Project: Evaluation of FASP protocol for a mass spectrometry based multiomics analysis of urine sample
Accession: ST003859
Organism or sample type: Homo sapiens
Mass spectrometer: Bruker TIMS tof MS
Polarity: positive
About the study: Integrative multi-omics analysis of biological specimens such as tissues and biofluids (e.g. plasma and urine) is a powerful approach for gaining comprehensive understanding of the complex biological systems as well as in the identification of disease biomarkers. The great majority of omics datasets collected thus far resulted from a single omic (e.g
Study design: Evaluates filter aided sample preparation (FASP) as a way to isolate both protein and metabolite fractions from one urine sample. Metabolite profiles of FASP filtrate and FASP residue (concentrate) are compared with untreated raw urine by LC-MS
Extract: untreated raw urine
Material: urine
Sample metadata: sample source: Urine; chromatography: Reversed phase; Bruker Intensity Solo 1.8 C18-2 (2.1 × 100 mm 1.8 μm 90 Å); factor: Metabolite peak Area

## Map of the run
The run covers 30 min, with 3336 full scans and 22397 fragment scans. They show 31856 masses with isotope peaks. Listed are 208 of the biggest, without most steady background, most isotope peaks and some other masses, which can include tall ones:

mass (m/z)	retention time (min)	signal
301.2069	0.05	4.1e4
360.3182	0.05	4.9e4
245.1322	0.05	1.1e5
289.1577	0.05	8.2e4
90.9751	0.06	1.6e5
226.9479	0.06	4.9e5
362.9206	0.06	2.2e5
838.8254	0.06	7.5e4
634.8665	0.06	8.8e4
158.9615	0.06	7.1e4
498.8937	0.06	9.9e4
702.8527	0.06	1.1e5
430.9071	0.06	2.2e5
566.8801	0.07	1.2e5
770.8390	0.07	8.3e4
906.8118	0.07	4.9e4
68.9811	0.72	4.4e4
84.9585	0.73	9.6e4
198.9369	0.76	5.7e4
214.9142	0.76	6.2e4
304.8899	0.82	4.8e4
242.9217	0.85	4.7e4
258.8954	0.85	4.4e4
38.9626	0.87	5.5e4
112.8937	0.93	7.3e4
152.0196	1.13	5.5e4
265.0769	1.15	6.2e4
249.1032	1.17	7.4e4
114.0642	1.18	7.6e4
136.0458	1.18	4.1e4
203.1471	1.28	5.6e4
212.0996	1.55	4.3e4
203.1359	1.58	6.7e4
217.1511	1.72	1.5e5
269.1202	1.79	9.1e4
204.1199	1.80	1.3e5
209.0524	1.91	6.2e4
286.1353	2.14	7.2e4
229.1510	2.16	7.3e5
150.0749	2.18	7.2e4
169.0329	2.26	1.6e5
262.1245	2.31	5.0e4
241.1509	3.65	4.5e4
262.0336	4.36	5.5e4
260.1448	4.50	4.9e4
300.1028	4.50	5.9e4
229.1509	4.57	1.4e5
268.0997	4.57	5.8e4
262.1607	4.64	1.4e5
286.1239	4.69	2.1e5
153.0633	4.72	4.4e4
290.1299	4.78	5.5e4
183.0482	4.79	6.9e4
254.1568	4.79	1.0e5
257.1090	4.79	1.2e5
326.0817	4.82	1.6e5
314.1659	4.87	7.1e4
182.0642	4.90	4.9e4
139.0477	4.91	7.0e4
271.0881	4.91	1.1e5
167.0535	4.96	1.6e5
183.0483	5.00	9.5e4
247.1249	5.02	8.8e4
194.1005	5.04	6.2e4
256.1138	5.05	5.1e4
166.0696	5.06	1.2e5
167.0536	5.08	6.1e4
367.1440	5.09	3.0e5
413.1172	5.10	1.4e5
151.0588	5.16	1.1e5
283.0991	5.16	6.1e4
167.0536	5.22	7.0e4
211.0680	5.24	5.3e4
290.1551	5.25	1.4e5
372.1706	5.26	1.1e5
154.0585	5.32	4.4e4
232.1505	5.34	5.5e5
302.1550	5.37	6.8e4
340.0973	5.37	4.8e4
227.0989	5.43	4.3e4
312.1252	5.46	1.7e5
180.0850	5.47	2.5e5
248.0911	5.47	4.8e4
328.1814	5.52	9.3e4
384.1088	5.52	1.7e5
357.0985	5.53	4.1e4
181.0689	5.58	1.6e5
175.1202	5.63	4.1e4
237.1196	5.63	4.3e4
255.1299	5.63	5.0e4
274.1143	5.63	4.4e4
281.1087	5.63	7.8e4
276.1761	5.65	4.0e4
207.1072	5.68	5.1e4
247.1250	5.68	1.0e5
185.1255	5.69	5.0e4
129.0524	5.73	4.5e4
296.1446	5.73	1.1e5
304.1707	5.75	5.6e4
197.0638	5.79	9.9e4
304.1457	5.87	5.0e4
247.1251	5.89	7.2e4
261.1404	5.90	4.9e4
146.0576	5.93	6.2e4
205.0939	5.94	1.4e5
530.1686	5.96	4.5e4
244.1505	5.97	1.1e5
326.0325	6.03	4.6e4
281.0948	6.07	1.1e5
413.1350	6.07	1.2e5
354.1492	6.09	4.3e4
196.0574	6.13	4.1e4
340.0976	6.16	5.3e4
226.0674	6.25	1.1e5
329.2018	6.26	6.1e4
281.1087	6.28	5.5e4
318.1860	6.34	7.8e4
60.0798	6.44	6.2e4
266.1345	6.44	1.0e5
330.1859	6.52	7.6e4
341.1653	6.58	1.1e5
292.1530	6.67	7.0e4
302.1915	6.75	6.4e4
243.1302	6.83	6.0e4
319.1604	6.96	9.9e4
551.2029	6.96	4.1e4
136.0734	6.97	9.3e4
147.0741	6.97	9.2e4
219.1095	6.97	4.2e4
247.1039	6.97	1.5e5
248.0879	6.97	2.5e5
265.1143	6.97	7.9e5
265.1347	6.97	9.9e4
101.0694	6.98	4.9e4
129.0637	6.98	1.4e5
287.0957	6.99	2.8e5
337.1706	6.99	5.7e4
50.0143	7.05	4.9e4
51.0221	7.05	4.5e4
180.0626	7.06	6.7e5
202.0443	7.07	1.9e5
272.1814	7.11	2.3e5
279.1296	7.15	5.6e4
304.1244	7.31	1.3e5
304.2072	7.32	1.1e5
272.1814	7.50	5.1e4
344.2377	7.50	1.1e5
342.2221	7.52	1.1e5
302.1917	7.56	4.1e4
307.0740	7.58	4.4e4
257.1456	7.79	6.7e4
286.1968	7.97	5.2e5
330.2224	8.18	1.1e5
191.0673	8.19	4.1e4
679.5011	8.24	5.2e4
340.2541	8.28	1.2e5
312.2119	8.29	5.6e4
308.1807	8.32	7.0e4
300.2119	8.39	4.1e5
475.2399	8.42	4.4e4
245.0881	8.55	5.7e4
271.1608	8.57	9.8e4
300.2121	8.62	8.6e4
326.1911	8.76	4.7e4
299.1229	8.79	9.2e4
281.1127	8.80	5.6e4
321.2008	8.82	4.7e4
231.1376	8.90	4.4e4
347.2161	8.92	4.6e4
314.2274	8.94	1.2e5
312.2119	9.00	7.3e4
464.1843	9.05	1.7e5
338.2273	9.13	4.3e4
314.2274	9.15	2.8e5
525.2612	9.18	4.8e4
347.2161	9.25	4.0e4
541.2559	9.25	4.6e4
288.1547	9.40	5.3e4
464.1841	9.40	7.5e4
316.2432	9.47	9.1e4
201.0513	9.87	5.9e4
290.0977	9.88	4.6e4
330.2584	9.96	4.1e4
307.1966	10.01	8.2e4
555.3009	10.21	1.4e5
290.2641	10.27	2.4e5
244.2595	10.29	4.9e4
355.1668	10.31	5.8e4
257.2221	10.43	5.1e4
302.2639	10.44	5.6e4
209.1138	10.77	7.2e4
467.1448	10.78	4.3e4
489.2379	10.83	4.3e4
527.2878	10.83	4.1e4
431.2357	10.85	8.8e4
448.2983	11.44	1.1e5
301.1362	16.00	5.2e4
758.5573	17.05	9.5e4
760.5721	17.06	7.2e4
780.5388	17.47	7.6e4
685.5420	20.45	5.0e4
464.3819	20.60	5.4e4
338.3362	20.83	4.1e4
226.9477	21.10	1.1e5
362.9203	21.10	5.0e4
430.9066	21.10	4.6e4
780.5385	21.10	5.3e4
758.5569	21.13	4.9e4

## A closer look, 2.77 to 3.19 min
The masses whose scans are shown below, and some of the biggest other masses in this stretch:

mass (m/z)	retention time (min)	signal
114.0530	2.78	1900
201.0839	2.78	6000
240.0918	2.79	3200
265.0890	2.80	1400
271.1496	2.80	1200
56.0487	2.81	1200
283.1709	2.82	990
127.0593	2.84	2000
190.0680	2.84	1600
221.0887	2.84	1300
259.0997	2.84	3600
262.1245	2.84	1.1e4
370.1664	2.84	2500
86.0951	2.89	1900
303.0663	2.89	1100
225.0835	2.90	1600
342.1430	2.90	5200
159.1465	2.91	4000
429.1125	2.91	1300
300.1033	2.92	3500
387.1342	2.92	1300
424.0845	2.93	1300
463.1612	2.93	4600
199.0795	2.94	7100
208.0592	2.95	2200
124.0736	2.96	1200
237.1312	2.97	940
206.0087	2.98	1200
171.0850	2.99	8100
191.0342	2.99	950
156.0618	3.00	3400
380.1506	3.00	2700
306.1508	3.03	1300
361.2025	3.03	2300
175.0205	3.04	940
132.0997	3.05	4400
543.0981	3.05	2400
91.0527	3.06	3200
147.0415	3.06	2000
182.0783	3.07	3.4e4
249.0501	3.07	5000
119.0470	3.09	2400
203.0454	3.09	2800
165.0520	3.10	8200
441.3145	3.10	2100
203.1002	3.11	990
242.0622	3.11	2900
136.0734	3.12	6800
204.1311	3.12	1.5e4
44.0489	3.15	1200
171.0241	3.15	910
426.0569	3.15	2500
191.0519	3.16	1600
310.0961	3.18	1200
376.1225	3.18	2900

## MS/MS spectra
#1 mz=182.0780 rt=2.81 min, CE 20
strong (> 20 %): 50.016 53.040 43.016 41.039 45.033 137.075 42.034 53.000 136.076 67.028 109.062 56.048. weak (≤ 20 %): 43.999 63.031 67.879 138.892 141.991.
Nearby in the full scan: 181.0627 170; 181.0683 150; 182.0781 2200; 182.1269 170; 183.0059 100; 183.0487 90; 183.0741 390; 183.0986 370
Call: Tentatively Tyrosine, NC(Cc1ccc(O)cc1)C(=O)O or a related isomer (C9H11NO3, [M+H]+). A better scan would help confirm this.
Structure candidates for C9H11NO3 [M+H]+, most likely first:
  0.36 Tyrosine, NC(Cc1ccc(O)cc1)C(=O)O
  0.64 something else
Peak assignments:
  41.039: C3H5+
  42.034: C2H4N+
  43.016: C2H3O+
  45.033: C2H5O+
  53.000: C3HO+
  53.040: C4H5+
  56.048: C3H6N+
  136.076: C8H10NO+

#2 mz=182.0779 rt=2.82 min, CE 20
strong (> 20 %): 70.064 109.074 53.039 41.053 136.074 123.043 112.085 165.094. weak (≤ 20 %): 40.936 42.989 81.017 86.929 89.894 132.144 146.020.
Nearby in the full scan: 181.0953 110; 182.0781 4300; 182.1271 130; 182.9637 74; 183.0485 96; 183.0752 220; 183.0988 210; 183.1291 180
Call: Likely Tyrosine, NC(Cc1ccc(O)cc1)C(=O)O or a close isomer (C9H11NO3, [M+H]+). A better scan would help confirm this.
Structure candidates for C9H11NO3 [M+H]+, most likely first:
  0.36 Tyrosine, NC(Cc1ccc(O)cc1)C(=O)O
  0.64 something else
Peak assignments:
  53.039: C4H5+
  70.064: C4H8N+
  123.043: C7H7O2+
  136.074: C8H10NO+

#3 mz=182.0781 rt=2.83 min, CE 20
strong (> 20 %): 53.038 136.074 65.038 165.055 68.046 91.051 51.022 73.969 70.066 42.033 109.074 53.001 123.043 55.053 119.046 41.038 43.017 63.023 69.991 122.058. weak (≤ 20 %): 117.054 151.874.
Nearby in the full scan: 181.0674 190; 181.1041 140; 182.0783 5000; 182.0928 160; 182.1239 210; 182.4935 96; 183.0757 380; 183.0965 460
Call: Ion formula C9H12NO3+; adduct and structure open. A better scan would help confirm this.
Structure candidates for C9H11NO3 [M+H]+, most likely first:
  0.05 Tyrosine, NC(Cc1ccc(O)cc1)C(=O)O
  0.03 o-Tyrosine, NC(Cc1ccccc1O)C(=O)O
  0.03 3-Hydroxyphenylalanine, NC(Cc1cccc(O)c1)C(=O)O
  0.89 something else
Peak assignments:
  41.038: C3H5+
  42.033: C2H4N+
  43.017: C2H3O+
  51.022: C4H3+
  53.001: C3HO+
  53.038: C4H5+
  55.053: C4H7+
  63.023: C5H3+
  65.038: C5H5+
  69.991: C2NO2+
  70.066: C4H8N+
  117.054: C5H9O3+
  122.058: C7H8NO+
  123.043: C7H7O2+
  136.074: C8H10NO+
  165.055: C9H9O3+

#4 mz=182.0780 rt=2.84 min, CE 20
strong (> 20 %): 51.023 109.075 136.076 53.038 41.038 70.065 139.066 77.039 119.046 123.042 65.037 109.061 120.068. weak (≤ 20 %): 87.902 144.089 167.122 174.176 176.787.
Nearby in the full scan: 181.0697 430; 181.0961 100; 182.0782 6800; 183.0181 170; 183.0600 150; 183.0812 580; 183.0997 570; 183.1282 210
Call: Ion formula C9H12NO3+; adduct and structure open. A better scan would help confirm this.
Peak assignments:
  41.038: C3H5+
  51.023: C4H3+
  53.038: C4H5+
  65.037: C5H5+
  70.065: C4H8N+
  77.039: C6H5+
  123.042: C7H7O2+
  136.076: C8H10NO+

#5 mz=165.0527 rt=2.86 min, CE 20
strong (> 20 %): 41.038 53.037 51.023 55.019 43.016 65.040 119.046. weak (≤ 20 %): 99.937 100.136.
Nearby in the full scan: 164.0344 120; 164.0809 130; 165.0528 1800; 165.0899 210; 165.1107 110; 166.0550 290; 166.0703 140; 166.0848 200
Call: Elutes with scan 2, and together they fit one molecule, C9H11NO3, as [M+H]+ there and [M+H-NH3]+ here. That would make the ion C9H9O3+.
Peak assignments:
  41.038: C3H5+
  51.023: C4H3+
  53.037: C4H5+
  55.019: C3H3O+
  65.040: C5H5+

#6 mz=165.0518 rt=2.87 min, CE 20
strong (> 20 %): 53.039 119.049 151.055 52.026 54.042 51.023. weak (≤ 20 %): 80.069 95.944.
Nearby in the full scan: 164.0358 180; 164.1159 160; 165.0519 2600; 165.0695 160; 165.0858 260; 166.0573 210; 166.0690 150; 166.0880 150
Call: Elutes with scan 2, and the two masses fit one molecule, C9H11NO3, as [M+H]+ there and [M+H-NH3]+ here. So this ion is probably C9H9O3+.
Peak assignments:
  51.023: C4H3+
  53.039: C4H5+
  119.049: C8H7O+

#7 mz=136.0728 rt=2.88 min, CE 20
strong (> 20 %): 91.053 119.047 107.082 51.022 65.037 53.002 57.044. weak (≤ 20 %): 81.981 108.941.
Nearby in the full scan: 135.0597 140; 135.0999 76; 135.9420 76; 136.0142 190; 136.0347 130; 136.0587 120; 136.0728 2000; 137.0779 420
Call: Comes out with scan 2, which has this ion among its fragments, so it may be a piece broken off in the ion source. From this scan alone: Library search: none. Formula: undetermined. Neutral losses: NH3 to 119.047. Small ions: 57.044 C2H5N2+.

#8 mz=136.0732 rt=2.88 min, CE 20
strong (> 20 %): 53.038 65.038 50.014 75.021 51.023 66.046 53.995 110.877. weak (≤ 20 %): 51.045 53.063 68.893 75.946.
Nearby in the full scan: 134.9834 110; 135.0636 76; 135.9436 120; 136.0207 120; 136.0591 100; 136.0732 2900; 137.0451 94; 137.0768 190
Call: Appears at about the same time as scan 2, whose fragments include this mass, so it may be a piece formed before the scan. Without that clue: Ion formula C8H10NO+; adduct and structure open. A better scan would help confirm this.
Peak assignments:
  51.023: C4H3+
  53.038: C4H5+
  65.038: C5H5+

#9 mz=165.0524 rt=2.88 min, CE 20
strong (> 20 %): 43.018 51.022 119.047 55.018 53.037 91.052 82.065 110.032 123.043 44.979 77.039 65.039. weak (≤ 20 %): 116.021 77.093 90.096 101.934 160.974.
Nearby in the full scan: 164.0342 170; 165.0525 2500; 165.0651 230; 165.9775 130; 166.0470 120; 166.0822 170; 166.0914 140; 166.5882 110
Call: Appears at about the same time as scan 2, and together they fit one molecule, C9H11NO3, as [M+H]+ there and [M+H-NH3]+ here. The ion is then C9H9O3+.
Peak assignments:
  43.018: C2H3O+
  51.022: C4H3+
  53.037: C4H5+
  55.018: C3H3O+
  65.039: C5H5+
  77.039: C6H5+
  91.052: C7H7+
  119.047: C8H7O+
  123.043: C7H7O2+

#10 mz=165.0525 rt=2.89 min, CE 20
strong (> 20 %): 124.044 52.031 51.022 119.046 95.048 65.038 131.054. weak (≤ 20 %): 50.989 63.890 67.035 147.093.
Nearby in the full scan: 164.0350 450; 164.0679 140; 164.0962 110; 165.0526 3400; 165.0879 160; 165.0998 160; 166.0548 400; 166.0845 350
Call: Elutes with scan 2, and together they fit one molecule, C9H11NO3, as [M+H]+ there and [M+H-NH3]+ here. So this ion is probably C9H9O3+.

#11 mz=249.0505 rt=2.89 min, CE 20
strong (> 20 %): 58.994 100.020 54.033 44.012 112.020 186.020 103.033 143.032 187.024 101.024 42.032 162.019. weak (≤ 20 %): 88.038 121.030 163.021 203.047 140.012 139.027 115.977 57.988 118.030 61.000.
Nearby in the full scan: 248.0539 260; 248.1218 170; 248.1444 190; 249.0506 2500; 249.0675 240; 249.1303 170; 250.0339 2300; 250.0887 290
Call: Best ion formula, uncertain: C8H13N2O5S+. A better scan would help confirm this.
Peak assignments:
  42.032: C2H4N+
  44.012: CH2NO+
  54.033: C3H4N+
  58.994: C2H3S+
  88.038: C3H6NO2+
  100.020: C4H6NS+
  101.024: C4H5O3+
  103.033: C3H7N2S+
  112.020: C5H6NS+
  121.030: C4H9O2S+
  143.032: C6H7O4+
  186.020: C7H8NO3S+
  203.047: C7H11N2O3S+

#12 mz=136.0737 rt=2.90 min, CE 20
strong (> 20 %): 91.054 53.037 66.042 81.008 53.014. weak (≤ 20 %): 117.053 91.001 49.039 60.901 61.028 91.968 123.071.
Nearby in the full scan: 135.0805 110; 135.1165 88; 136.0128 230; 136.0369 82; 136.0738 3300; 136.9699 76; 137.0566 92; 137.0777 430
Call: Appears at about the same time as scan 2, whose fragments include this mass, so it may be a piece broken off in the ion source. From this scan alone: Ion formula C8H10NO+; adduct and structure open. A better scan would help confirm this.
Peak assignments:
  53.037: C4H5+
  91.054: C7H7+

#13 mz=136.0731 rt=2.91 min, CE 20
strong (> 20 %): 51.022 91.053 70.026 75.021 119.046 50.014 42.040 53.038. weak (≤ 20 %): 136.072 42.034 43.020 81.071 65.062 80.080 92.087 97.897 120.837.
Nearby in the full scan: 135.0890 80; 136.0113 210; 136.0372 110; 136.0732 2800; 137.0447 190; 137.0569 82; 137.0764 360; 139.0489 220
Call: Elutes with scan 2, whose fragments include this mass, so it may be a piece broken off in the ion source. From this scan alone: Ion formula C8H10NO+; adduct and structure open. A better scan would help confirm this.
Peak assignments:
  42.034: C2H4N+
  51.022: C4H3+
  53.038: C4H5+
  81.071: C6H9+
  91.053: C7H7+

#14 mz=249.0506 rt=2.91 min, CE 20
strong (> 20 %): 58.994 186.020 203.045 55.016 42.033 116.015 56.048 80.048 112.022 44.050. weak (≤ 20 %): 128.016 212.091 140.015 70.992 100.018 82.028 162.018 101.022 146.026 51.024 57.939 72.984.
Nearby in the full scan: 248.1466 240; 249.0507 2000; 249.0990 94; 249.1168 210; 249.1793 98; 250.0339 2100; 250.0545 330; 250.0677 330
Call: Best ion formula, uncertain: C8H13N2O5S+. A better scan would help confirm this.
Peak assignments:
  42.033: C2H4N+
  44.050: C2H6N+
  55.016: C3H3O+
  56.048: C3H6N+
  58.994: C2H3S+
  80.048: C5H6N+
  82.028: C4H4NO+
  101.022: C4H5O3+
  116.015: C4H6NOS+
  128.016: C5H6NOS+
  140.015: C6H6NOS+
  146.026: C5H8NO2S+
  186.020: C7H8NO3S+
  203.045: C7H11N2O3S+

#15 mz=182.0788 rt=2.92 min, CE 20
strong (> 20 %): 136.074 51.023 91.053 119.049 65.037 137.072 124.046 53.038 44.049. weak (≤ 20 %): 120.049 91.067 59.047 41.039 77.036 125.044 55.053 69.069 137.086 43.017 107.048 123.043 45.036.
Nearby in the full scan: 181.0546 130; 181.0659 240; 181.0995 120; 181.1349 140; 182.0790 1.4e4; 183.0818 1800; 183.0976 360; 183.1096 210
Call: Ion C9H12NO3+, likely [M+H]+ of C9H11NO3; structure open. A better scan would help confirm this.
Structure candidates for C9H11NO3 [M+H]+, most likely first:
  0.33 Tyrosine, NC(Cc1ccc(O)cc1)C(=O)O
  0.67 something else
Peak assignments:
  41.039: C3H5+
  43.017: C2H3O+
  44.049: C2H6N+
  51.023: C4H3+
  53.038: C4H5+
  55.053: C4H7+
  59.047: C3H7O+
  65.037: C5H5+
  69.069: C5H9+
  77.036: C6H5+
  91.053: C7H7+
  107.048: C7H7O+
  119.049: C8H7O+
  123.043: C7H7O2+
  136.074: C8H10NO+

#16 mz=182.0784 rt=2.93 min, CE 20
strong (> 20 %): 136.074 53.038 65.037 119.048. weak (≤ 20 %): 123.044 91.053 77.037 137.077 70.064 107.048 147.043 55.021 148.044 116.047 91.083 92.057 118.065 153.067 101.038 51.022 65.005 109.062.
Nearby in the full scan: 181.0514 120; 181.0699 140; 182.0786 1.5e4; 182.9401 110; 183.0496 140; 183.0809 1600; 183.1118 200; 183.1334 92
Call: Best ion formula, uncertain: C9H12NO3+.
Structure candidates for C9H11NO3 [M+H]+, most likely first:
  0.18 Tyrosine, NC(Cc1ccc(O)cc1)C(=O)O
  0.04 o-Tyrosine, NC(Cc1ccccc1O)C(=O)O
  0.04 3-Hydroxyphenylalanine, NC(Cc1cccc(O)c1)C(=O)O
  0.74 something else
Peak assignments:
  51.022: C4H3+
  53.038: C4H5+
  65.037: C5H5+
  70.064: C4H8N+
  77.037: C6H5+
  91.053: C7H7+
  101.038: C8H5+
  107.048: C7H7O+
  118.065: C8H8N+
  119.048: C8H7O+
  123.044: C7H7O2+
  136.074: C8H10NO+
  147.043: C9H7O2+

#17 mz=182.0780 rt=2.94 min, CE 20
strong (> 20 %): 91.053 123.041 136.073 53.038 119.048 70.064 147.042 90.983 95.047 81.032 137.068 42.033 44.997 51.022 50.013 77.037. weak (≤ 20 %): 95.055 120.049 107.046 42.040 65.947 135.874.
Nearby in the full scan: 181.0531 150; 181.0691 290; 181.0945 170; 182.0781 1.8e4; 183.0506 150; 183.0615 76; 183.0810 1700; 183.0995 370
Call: Ion C9H12NO3+, likely [M+H]+ of C9H11NO3; structure open. A better scan would help confirm this.
Structure candidates for C9H11NO3 [M+H]+, most likely first:
  0.33 Tyrosine, NC(Cc1ccc(O)cc1)C(=O)O
  0.67 something else
Peak assignments:
  42.033: C2H4N+
  44.997: CHO2+
  51.022: C4H3+
  53.038: C4H5+
  70.064: C4H8N+
  77.037: C6H5+
  81.032: C5H5O+
  91.053: C7H7+
  95.047: C6H7O+
  119.048: C8H7O+
  136.073: C8H10NO+
  147.042: C9H7O2+

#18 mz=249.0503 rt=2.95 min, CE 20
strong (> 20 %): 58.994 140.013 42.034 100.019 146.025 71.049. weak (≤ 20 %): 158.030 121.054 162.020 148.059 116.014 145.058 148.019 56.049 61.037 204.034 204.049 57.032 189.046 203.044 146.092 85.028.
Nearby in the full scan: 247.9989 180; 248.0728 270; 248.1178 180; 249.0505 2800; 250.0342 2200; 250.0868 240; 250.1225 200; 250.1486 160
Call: Best ion formula, uncertain: C8H13N2O5S+. A better scan would help confirm this.
Peak assignments:
  42.034: C2H4N+
  56.049: C3H6N+
  57.032: C3H5O+
  58.994: C2H3S+
  71.049: C4H7O+
  85.028: C4H5O2+
  145.058: C5H9N2O3+
  146.025: C5H8NO2S+
  148.059: C5H10NO4+
  162.020: C5H8NO3S+
  204.034: C7H10NO4S+

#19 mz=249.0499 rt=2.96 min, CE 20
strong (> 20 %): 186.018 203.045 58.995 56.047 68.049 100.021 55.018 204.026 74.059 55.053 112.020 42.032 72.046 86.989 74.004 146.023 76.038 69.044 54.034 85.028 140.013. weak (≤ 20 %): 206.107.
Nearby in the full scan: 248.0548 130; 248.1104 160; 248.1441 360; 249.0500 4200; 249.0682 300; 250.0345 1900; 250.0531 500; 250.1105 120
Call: Best ion formula, uncertain: C8H13N2O5S+. A better scan would help confirm this.
Peak assignments:
  42.032: C2H4N+
  54.034: C3H4N+
  55.018: C3H3O+
  55.053: C4H7+
  56.047: C3H6N+
  58.995: C2H3S+
  68.049: C4H6N+
  69.044: C3H5N2+
  72.046: C3H6NO+
  74.004: C2H4NS+
  74.059: C3H8NO+
  76.038: C2H6NO2+
  85.028: C4H5O2+
  86.989: C3H3OS+
  100.021: C4H6NS+
  112.020: C5H6NS+
  203.045: C7H11N2O3S+

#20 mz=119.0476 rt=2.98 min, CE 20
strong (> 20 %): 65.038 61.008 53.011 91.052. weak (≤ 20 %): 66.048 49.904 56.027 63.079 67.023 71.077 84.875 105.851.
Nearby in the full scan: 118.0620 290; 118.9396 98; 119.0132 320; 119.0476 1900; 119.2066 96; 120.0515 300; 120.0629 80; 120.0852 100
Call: Best ion formula, uncertain: C8H7O+. A better scan would help confirm this.
Structure candidates, most likely first:
  0.08 Phenylacetic acid, O=C(O)Cc1ccccc1 as [M+H-H2O]+
  0.05 Benzofuran, c1ccc2occc2c1 as [M+H]+
  0.87 something else
Peak assignments:
  65.038: C5H5+
  91.052: C7H7+

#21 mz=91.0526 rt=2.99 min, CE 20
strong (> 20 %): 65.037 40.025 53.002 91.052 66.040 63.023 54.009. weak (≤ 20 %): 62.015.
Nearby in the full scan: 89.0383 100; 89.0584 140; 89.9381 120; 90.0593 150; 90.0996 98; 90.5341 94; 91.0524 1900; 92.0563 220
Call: Ion formula C7H7+; adduct and structure open. A better scan would help confirm this.

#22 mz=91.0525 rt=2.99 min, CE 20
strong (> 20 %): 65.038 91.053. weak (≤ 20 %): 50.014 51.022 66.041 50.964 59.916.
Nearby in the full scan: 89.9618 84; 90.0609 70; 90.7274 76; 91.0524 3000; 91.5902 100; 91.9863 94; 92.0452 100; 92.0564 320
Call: Ion formula C7H7+; adduct and structure open. A better scan would help confirm this.
Peak assignments:
  51.022: C4H3+
  65.038: C5H5+
  91.053: C7H7+ (precursor)

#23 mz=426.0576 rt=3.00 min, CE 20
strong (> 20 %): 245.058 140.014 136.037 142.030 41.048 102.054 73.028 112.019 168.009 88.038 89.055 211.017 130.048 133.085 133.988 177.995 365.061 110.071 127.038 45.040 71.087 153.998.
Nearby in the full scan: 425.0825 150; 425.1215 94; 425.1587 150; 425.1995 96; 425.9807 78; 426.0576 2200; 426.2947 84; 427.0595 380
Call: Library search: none. Formula candidates: C16H16N3O9S+ 0.14. Small ions: 102.054 C4H8NO2+, 88.038 C3H6NO2+, 73.028 C3H5O2+.

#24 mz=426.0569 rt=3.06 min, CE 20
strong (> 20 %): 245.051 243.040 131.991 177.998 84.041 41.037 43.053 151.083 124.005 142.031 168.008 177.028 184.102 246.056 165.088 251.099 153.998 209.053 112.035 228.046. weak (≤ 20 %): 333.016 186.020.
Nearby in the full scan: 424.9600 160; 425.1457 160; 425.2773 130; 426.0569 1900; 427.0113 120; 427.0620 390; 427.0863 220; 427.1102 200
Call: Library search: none. Formula: undetermined. Small ions: 43.053 C3H7+, 41.037 C3H5+.

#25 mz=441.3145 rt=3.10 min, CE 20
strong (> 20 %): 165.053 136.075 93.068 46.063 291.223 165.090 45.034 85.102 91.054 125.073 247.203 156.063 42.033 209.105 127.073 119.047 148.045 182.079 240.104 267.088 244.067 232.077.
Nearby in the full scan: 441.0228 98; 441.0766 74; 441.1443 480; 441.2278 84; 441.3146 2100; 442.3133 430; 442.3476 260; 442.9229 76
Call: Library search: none. Formula: undetermined. Small ions: 85.102 C6H13+, 46.063 C2H8N+, 45.034 C2H5O+, 42.033 C2H4N+.

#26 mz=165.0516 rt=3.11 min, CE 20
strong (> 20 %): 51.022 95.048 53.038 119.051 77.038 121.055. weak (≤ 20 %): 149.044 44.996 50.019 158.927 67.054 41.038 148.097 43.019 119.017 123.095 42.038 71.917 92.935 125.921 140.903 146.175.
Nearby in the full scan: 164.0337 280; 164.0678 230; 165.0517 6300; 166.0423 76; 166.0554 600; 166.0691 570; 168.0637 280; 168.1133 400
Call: This mass peaks at the same time as that of scan 2, and together they fit one molecule, C9H11NO3, as [M+H]+ there and [M+H-NH3]+ here. So this ion is probably C9H9O3+.
Peak assignments:
  41.038: C3H5+
  43.019: C2H3O+
  44.996: CHO2+
  51.022: C4H3+
  53.038: C4H5+
  67.054: C5H7+
  77.038: C6H5+
  95.048: C6H7O+

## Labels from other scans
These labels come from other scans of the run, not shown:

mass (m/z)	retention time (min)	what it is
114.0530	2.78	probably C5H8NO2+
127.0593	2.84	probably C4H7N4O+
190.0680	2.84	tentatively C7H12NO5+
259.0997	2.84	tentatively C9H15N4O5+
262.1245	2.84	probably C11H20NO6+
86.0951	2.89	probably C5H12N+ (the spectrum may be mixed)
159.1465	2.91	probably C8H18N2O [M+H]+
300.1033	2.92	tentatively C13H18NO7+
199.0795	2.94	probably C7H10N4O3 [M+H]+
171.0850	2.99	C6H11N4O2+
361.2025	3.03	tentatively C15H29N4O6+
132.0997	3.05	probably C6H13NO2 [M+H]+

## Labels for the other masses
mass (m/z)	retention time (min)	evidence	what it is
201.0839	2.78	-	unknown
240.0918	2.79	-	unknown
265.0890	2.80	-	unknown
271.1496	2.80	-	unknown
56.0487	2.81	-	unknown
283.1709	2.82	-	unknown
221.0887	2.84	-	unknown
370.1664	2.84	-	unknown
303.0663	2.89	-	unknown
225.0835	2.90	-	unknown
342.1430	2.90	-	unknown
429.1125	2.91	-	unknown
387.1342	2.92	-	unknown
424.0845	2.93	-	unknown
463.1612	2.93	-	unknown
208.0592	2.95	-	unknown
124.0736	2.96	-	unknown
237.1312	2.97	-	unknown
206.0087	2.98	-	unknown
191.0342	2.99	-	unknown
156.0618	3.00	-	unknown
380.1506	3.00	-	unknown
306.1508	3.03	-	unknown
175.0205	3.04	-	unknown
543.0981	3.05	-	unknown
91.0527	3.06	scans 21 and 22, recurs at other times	probably C7H7+ (perhaps background, or a peak's tail)
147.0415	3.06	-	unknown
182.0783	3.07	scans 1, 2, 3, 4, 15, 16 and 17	likely Tyrosine or an isomer, C9H11NO3 [M+H]+
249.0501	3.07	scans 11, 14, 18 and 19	tentatively C8H13N2O5S+
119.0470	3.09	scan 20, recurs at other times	tentatively C8H7O+ (perhaps background, or a peak's tail)
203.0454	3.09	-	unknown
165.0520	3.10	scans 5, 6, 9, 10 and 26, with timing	probably [M+H-NH3]+ of the molecule that gives 182.0783 (likely Tyrosine or an isomer)
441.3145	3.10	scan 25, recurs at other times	unknown (perhaps background, or a peak's tail)
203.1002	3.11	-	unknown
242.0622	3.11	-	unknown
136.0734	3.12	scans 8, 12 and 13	probably C8H10NO+
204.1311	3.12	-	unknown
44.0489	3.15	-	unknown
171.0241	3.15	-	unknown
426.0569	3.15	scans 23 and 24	unknown
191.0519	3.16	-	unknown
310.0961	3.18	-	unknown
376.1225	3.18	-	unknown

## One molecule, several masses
- At 3.07 min, 2 masses probably come from one molecule, likely Tyrosine or an isomer (C9H11NO3): 182.0783 [M+H]+ and 165.0520 [M+H-NH3]+.